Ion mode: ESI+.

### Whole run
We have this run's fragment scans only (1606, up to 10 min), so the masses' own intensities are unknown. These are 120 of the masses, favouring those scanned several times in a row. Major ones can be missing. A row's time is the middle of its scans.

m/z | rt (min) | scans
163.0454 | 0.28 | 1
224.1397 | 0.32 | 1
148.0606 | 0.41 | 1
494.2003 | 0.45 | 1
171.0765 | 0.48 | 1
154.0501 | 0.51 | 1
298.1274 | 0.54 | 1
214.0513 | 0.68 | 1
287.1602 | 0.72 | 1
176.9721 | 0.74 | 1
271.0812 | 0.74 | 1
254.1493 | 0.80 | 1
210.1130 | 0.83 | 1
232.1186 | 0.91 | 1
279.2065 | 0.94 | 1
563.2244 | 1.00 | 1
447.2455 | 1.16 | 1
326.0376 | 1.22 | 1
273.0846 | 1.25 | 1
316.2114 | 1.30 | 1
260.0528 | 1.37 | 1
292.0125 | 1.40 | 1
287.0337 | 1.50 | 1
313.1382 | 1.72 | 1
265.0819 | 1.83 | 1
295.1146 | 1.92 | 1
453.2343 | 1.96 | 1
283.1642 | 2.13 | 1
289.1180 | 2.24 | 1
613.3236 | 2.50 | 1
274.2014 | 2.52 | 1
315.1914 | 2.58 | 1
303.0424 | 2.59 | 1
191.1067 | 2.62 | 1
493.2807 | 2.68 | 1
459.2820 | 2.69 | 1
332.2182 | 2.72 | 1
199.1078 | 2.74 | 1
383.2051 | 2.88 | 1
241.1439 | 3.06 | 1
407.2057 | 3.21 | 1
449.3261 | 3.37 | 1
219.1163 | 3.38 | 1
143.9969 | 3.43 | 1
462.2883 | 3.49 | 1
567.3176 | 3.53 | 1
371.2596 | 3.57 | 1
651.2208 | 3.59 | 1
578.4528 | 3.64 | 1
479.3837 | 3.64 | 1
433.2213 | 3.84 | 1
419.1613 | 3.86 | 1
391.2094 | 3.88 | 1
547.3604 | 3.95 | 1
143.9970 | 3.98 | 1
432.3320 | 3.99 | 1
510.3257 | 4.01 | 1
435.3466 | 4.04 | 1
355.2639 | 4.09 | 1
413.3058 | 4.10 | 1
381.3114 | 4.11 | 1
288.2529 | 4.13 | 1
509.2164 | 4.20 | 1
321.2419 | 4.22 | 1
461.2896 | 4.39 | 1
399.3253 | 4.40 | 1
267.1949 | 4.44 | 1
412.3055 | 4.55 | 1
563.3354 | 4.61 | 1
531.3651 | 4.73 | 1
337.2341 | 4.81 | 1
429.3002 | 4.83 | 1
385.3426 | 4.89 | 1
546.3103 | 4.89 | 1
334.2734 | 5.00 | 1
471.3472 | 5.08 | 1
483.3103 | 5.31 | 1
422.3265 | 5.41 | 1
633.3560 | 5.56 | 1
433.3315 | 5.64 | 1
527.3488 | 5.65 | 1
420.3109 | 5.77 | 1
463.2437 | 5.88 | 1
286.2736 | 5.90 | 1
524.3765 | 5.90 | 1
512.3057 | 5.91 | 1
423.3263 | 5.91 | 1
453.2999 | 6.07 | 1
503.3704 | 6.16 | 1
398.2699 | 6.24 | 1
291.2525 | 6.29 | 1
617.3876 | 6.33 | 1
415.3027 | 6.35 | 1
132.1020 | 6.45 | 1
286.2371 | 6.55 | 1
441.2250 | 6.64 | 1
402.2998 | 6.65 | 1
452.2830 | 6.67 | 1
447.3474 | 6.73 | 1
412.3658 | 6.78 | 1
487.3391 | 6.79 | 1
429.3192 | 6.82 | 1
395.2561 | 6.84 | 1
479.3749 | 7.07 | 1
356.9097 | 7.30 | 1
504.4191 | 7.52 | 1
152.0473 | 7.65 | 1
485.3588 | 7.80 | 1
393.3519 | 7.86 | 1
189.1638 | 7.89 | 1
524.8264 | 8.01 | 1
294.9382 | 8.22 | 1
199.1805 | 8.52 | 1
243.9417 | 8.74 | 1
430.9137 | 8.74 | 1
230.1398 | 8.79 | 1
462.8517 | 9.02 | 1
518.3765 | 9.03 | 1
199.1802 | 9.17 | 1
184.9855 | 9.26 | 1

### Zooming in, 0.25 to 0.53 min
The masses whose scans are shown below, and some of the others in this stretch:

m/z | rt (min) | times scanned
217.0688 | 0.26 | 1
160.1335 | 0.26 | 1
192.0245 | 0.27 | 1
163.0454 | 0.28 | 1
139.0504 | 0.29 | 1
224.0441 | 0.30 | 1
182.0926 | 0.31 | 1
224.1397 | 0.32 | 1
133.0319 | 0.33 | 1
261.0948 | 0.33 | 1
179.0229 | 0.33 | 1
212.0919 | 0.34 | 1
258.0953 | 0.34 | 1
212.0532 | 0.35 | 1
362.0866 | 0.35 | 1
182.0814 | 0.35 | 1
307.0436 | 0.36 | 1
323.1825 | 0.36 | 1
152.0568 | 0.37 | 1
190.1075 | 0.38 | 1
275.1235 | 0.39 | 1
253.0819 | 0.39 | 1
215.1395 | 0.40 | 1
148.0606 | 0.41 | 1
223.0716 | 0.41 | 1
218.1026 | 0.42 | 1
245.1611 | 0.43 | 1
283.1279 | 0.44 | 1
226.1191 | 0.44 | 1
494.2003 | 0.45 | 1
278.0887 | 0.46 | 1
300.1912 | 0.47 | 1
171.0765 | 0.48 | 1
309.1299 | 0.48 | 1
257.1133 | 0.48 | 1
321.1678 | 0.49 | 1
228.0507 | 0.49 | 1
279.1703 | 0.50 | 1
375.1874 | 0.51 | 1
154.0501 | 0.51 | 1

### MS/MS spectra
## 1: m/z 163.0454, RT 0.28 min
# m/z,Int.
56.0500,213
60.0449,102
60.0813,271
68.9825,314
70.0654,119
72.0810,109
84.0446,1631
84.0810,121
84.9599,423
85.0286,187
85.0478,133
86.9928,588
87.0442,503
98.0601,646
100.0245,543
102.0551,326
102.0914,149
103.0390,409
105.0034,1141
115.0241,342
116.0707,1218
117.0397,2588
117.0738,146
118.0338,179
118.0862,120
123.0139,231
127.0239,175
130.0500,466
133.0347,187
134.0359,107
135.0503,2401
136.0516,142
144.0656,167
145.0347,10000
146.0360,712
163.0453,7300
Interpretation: Mass differences fit H2O to 145.0347, CO to 135.0503, CH2O2 to 117.0397.

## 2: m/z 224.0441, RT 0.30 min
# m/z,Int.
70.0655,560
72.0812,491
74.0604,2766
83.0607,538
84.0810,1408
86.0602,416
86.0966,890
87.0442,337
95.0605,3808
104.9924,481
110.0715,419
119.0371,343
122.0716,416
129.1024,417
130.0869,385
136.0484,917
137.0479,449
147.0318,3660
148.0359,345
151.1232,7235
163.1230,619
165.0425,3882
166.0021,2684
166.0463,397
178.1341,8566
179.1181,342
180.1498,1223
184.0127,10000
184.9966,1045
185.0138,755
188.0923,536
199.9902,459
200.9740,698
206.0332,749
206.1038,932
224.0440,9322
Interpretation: By mass alone: 83.0607 C4H7N2+, 74.0604 C3H8NO+, 70.0655 C4H8N+.

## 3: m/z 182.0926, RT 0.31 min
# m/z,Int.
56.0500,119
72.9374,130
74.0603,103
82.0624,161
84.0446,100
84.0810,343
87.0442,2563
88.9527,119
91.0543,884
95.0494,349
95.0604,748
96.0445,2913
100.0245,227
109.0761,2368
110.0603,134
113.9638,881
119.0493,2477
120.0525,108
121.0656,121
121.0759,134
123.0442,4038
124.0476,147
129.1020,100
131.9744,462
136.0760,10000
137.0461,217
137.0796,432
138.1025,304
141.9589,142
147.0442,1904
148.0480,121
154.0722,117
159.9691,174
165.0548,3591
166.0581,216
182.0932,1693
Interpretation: Best ion formula, uncertain: C8H12N3O2+.

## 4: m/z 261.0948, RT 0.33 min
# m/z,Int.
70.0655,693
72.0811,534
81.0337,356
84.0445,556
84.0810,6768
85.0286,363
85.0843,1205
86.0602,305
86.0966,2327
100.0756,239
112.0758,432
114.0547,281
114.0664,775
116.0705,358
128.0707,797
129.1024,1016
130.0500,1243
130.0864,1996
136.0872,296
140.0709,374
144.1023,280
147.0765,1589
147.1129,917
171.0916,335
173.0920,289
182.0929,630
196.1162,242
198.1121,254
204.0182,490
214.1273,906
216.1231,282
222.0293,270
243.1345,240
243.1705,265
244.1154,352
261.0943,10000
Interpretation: By mass alone: 130.0500 C5H8NO3+, 86.0966 C5H12N+, 84.0810 C5H10N+, 84.0445 C4H6NO+, 70.0655 C4H8N+.

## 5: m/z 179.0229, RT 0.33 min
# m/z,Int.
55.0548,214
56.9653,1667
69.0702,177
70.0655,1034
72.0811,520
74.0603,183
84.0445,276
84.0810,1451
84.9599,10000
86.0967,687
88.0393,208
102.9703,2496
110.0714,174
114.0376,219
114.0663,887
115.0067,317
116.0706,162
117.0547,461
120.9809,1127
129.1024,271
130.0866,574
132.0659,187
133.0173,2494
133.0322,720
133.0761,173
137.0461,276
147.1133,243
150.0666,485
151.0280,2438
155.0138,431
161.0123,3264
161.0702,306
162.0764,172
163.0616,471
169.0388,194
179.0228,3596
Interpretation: Probably not a sample metabolite as such: calcium adduct ion, CaC4H11O5+.

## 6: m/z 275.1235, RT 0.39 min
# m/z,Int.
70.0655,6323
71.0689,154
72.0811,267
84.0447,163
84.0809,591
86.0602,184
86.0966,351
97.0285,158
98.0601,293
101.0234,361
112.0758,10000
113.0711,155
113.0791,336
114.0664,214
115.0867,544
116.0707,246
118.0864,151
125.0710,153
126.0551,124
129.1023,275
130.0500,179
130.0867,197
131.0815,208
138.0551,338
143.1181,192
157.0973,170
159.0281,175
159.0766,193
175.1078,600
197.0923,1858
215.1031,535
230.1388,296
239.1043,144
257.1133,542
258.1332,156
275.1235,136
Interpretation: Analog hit: 2,5-Bis(acetylamino)pentanoic acid | CC(=O)NCCCC(NC(C)=O)C(=O)O | [M+H]+ | delta +58.0055 | +C2H2O2. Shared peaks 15, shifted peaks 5. Ion C11H19N2O6+, neutral C11H18N2O6. The link is tentative.

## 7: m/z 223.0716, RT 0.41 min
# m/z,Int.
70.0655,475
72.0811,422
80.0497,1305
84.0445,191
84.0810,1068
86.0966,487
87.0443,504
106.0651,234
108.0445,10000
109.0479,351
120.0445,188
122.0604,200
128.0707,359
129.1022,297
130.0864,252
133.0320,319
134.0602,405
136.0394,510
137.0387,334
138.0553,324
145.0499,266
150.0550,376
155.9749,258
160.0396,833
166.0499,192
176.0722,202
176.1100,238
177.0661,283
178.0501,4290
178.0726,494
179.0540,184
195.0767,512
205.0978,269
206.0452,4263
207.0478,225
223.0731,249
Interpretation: Peaks explained: 206.0452 C10H8NO4+, 178.0501 C9H8NO3+, 108.0445 C6H6NO+, 80.0497 C5H6N+. Ion C10H11N2O4+, likely [M+H]+ of C10H10N2O4; structure open.

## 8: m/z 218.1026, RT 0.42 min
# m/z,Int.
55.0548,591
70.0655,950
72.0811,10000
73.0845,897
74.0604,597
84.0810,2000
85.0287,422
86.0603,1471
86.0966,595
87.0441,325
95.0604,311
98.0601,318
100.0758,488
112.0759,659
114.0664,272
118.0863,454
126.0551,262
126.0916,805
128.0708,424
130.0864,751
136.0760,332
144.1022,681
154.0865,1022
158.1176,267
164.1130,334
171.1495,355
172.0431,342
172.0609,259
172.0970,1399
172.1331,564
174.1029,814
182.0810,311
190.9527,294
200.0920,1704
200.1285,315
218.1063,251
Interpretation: Assigned ions: 200.0920 C9H14NO4+, 172.0970 C8H14NO3+, 154.0865 C8H12NO2+, 86.0603 C4H8NO+, 84.0810 C5H10N+, 72.0811 C4H10N+. Ion C9H16NO5+, likely [M+H]+ of C9H15NO5; structure open. Likely class: Carboxylic acids and derivatives.
Chance of each structure for C9H15NO5 [M+H]+:
  2-(3-carboxypropanoylamino)-3-methylbutanoic acid, CC(C)C(NC(=O)CCC(=O)O)C(=O)O (0.16)
  2-(2-carboxypropanoylamino)-3-methylbutanoic acid, CC(C(=O)O)C(=O)NC(C(=O)O)C(C)C (0.08)
  other (0.76)

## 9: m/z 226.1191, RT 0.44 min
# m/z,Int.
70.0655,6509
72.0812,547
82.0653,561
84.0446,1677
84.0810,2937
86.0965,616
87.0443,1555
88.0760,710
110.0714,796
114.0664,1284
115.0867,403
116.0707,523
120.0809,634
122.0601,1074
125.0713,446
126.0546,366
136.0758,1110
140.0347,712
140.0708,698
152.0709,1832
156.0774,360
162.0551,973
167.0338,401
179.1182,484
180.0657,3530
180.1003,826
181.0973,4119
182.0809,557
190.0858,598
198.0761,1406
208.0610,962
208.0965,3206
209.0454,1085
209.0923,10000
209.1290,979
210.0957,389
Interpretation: Assigned product ions: 209.0923 C10H13N2O3+, 181.0973 C9H13N2O2+, 180.0657 C9H10NO3+, 152.0709 C8H10NO2+, 84.0810 C5H10N+, 70.0655 C4H8N+. Ion C10H16N3O3+, likely [M+H]+ of C10H15N3O3; structure open. Likely class: Carboxylic acids and derivatives.
Chance of each structure for C10H15N3O3 [M+H]+:
  NC(=O)CCC1NC(=O)C2CCCN2C1=O (in silico) (0.15)
  NC(=O)C1CCC(=O)N2CCCC2C(=O)N1 (0.05)
  other (0.80)

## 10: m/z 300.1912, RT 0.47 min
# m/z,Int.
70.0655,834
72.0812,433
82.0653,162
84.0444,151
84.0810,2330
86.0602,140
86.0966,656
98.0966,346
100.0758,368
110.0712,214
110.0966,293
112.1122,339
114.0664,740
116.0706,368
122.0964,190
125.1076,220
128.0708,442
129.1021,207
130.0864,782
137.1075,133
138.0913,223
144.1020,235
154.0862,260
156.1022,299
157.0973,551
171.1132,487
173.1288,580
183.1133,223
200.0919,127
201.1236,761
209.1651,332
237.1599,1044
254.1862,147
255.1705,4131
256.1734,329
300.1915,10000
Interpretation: Tentative formulas, best first: C14H26N3O4+ 0.82. Top candidate: [M+H]+ of C14H25N3O4. Mass differences fit CH3NO to 255.1705. By mass alone: 116.0706 C5H10NO2+, 86.0966 C5H12N+, 84.0810 C5H10N+, 72.0812 C4H10N+, 70.0655 C4H8N+.

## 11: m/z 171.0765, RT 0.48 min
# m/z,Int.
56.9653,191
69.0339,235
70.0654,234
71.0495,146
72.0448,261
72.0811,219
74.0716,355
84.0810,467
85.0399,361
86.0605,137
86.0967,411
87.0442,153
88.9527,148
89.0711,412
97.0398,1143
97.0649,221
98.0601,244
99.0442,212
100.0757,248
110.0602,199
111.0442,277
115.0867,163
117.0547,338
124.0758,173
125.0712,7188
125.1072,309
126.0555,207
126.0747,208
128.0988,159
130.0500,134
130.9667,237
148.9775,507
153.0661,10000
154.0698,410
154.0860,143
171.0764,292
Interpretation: Composition C7H11N2O3+; not identified further.

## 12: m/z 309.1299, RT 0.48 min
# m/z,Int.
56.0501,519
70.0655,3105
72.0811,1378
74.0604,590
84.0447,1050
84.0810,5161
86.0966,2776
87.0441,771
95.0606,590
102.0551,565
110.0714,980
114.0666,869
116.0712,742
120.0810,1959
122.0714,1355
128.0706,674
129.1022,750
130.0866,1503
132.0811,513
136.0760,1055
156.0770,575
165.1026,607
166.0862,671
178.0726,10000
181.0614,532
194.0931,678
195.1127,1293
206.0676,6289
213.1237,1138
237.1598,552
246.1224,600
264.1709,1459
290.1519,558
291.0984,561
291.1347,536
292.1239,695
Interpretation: Best ion formula, uncertain: C11H21N2O8+. This scan alone may not settle the call.

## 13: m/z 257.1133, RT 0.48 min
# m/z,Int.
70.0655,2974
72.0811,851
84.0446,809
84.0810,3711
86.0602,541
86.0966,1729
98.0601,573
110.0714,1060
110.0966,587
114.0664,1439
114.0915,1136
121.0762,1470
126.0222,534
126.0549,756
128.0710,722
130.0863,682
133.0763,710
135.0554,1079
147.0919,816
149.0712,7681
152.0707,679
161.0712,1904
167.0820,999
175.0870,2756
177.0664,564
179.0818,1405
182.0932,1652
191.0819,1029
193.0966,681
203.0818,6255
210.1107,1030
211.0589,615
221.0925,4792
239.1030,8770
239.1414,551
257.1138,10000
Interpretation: Fragment formulas: 239.1030 C11H15N2O4+, 149.0712 C8H9N2O+. Ion C11H17N2O5+, likely [M+H]+ of C11H16N2O5; structure open.

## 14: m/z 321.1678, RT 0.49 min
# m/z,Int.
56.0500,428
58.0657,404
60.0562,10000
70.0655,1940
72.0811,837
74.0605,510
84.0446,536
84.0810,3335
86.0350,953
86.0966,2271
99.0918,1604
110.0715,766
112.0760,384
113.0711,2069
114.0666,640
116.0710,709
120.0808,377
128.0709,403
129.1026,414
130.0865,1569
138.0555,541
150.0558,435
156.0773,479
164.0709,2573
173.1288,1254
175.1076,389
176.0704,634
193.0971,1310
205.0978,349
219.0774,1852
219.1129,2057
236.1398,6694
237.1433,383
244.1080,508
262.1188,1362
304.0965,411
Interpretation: Tentative formulas, best first: C14H21N6O3+ 0.08. By mass alone: 113.0711 C5H9N2O+, 99.0918 C5H11N2+, 86.0966 C5H12N+, 84.0810 C5H10N+, 70.0655 C4H8N+.

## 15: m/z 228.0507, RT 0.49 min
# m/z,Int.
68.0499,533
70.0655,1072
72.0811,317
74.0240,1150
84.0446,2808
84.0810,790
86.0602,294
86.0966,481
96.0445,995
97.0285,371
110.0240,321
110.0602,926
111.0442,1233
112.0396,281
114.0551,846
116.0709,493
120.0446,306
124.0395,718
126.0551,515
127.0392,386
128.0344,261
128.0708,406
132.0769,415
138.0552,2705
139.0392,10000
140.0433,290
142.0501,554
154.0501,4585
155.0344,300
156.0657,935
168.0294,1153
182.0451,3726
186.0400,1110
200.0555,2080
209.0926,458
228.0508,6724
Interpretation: Best ion formula, uncertain: C9H10NO6+.

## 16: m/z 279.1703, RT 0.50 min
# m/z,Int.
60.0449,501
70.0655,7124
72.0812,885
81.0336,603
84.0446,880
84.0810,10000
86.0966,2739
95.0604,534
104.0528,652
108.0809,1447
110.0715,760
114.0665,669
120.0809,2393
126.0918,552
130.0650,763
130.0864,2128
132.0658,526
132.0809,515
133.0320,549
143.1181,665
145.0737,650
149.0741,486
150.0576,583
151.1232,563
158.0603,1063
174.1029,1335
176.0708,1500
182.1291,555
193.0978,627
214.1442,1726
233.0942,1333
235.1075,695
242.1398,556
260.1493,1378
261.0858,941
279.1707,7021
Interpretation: Assigned ions: 214.1442 C11H20NO3+, 130.0864 C6H12NO2+, 120.0809 C8H10N+, 86.0966 C5H12N+, 84.0810 C5H10N+, 70.0655 C4H8N+. Best ion formula, uncertain: C15H23N2O3+.

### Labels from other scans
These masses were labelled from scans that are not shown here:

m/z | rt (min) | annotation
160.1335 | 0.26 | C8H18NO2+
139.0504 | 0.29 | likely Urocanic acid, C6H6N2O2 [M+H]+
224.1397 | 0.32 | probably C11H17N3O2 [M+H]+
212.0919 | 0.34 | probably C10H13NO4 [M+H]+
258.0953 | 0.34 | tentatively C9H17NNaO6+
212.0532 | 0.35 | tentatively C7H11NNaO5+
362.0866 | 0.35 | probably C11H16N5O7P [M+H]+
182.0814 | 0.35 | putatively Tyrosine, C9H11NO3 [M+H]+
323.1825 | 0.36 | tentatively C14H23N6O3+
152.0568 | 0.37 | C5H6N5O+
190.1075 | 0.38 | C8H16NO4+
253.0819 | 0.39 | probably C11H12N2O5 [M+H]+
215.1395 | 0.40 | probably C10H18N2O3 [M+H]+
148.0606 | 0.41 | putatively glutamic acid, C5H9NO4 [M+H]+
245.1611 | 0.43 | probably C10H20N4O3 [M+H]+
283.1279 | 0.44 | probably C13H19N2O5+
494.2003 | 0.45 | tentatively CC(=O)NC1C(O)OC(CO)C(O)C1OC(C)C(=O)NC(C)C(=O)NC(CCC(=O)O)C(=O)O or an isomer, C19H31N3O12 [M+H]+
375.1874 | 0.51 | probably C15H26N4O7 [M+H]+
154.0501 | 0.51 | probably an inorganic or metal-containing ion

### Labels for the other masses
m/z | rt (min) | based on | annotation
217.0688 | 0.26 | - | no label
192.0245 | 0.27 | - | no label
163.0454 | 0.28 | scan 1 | no label
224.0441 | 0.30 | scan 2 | no label
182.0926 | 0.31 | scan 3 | tentatively C8H12N3O2+
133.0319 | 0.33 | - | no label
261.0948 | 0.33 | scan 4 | no label
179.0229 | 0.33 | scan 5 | probably a calcium adduct ion
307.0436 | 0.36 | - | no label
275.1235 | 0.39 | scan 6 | probably C11H18N2O6 [M+H]+
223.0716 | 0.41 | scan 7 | probably C10H10N2O4 [M+H]+
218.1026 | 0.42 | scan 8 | probably C9H15NO5 [M+H]+
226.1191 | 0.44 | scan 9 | probably C10H15N3O3 [M+H]+
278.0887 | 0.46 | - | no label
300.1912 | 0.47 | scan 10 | no label
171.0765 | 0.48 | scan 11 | C7H11N2O3+
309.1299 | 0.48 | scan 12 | tentatively C11H21N2O8+
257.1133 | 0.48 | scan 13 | probably C11H16N2O5 [M+H]+
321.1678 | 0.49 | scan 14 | no label
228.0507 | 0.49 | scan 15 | tentatively C9H10NO6+
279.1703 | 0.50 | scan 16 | tentatively C15H23N2O3+